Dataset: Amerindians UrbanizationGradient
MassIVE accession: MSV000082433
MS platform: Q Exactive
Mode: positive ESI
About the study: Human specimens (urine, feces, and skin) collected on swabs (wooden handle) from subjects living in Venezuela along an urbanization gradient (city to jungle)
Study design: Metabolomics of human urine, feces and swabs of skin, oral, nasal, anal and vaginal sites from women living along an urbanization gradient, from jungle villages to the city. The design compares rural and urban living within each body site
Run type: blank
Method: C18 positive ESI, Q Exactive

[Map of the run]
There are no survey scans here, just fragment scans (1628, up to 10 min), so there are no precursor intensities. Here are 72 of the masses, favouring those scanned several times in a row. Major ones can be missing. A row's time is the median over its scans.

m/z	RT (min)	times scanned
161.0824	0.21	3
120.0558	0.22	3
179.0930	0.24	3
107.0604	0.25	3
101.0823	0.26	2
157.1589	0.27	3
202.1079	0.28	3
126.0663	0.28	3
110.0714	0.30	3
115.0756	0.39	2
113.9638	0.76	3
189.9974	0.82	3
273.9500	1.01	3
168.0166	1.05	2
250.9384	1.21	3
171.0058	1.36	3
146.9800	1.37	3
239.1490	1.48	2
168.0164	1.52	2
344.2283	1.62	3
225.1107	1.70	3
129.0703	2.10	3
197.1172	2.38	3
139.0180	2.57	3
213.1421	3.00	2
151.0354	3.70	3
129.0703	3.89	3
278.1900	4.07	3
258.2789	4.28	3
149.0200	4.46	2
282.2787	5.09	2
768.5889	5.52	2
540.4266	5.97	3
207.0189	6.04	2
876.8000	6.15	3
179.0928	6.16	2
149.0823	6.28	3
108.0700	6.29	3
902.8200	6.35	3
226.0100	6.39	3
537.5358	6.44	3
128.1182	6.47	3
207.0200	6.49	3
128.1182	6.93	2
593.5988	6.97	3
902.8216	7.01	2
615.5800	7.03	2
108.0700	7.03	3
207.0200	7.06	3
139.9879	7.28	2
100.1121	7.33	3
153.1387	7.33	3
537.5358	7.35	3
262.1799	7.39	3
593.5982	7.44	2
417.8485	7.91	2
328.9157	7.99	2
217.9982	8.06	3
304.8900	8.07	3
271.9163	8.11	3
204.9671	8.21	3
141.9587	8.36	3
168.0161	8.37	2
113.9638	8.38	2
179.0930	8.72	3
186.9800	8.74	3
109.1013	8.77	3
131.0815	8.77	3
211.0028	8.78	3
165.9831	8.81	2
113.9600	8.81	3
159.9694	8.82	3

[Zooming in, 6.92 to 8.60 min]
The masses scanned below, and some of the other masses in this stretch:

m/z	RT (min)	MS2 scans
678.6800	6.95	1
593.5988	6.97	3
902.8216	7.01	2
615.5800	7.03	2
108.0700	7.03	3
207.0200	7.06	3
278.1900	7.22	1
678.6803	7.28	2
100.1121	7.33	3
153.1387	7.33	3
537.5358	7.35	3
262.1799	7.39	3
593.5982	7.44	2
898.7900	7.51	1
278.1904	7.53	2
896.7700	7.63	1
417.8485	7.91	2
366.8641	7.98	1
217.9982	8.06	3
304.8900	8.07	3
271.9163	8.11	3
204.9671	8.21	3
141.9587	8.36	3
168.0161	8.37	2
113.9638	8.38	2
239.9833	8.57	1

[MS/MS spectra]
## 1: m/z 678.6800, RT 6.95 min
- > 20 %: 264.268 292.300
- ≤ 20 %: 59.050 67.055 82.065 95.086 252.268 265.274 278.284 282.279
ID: Level 3: Cer 18:1;O2/26:0 | C44H87NO3 | [M+H]+.
Peak formulas, by exact mass: 292.300 C20H38N+; 282.279 C18H36NO+; 278.284 C19H36N+; 264.268 C18H34N+; 252.268 C17H34N+; 82.065 C5H8N+

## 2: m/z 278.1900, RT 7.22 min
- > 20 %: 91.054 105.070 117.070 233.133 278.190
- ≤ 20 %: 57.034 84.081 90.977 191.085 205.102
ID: The ion is C20H24N+.
Peak formulas, by exact mass: 278.190 C20H24N+ (precursor); 233.133 C18H17+; 205.102 C16H13+; 191.085 C15H11+; 117.070 C9H9+; 105.070 C8H9+; 91.054 C7H7+; 84.081 C5H10N+

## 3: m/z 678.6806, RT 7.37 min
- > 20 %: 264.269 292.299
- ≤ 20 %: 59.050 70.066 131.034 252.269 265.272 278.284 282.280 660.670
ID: Likely formula C44H87NO3 ([M+H]+, ion C44H88NO3+). Class: Sphingolipids.
Peak formulas, by exact mass: 660.670 C44H86NO2+; 292.299 C20H38N+; 282.280 C18H36NO+; 278.284 C19H36N+; 264.269 C18H34N+; 252.269 C17H34N+; 70.066 C4H8N+; 59.050 C3H7O+

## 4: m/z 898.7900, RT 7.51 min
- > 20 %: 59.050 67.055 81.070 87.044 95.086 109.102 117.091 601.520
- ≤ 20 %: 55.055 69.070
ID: [M+NH4]+ of TG 54:5, C57H100O6 (rule-based lipid annotation).
Peak formulas, by exact mass: 601.520 C39H69O4+; 117.091 C6H13O2+; 109.102 C8H13+; 95.086 C7H11+; 87.044 C4H7O2+; 81.070 C6H9+; 69.070 C5H9+; 67.055 C5H7+; 59.050 C3H7O+; 55.055 C4H7+

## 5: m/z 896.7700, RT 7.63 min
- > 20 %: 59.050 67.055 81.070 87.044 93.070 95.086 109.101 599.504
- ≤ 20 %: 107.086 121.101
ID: Lipid: TG 54:6 (C57H98O6, [M+NH4]+).
Peak formulas, by exact mass: 599.504 C39H67O4+; 121.101 C9H13+; 109.101 C8H13+; 107.086 C8H11+; 95.086 C7H11+; 93.070 C7H9+; 87.044 C4H7O2+; 81.070 C6H9+; 67.055 C5H7+; 59.050 C3H7O+

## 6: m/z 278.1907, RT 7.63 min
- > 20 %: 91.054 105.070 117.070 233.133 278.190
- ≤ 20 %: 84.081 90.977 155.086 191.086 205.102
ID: The ion is C20H24N+. Class: Dibenzocycloheptenes.
Peak formulas, by exact mass: 278.190 C20H24N+ (precursor); 233.133 C18H17+; 205.102 C16H13+; 191.086 C15H11+; 155.086 C12H11+; 117.070 C9H9+; 105.070 C8H9+; 91.054 C7H7+; 84.081 C5H10N+

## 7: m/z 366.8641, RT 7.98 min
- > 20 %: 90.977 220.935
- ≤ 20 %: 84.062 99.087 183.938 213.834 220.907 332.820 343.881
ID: Likely inorganic or metal-containing ion.

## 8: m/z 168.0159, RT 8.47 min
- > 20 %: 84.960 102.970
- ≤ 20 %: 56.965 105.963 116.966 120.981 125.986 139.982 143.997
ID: Likely inorganic or metal-containing ion.

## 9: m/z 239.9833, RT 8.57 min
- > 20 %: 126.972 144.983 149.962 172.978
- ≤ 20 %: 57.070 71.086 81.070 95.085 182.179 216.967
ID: Likely inorganic or metal-containing ion.

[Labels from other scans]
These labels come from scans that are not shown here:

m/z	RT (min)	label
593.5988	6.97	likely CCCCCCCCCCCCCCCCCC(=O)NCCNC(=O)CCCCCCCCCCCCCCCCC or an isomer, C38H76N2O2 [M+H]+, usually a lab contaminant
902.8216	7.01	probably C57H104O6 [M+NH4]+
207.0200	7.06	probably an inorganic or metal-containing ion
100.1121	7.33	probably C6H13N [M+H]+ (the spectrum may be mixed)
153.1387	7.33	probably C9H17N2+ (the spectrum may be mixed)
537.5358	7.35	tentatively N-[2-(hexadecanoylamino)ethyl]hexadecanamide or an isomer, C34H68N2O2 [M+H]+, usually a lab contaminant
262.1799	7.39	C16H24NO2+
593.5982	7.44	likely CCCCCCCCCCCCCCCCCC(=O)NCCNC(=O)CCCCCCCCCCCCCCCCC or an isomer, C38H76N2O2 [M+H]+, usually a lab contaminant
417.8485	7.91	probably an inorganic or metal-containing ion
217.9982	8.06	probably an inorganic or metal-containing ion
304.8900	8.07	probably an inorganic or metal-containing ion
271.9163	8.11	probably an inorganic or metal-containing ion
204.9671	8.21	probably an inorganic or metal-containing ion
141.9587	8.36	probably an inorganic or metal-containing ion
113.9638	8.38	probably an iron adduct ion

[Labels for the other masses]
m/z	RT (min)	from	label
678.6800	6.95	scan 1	Cer 18:1;O2/26:0, C44H87NO3 [M+H]+
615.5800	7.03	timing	probably [M+Na]+ of the molecule that gives 593.5988 (C38H76N2O2), usually a lab contaminant
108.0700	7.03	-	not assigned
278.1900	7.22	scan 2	C20H24N+
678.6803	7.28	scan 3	probably C44H87NO3 [M+H]+
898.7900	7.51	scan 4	TG 54:5, C57H100O6 [M+NH4]+
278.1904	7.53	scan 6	C20H24N+
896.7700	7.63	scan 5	TG 54:6, C57H98O6 [M+NH4]+
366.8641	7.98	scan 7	probably an inorganic or metal-containing ion
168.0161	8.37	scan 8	probably an inorganic or metal-containing ion
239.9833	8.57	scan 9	probably an inorganic or metal-containing ion

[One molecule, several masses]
- At 6.97 min, 2 masses probably come from one molecule, likely CCCCCCCCCCCCCCCCCC(=O)NCCNC(=O)CCCCCCCCCCCCCCCCC or an isomer (C38H76N2O2), usually a lab contaminant: 593.5988 [M+H]+ and 615.5800 [M+Na]+.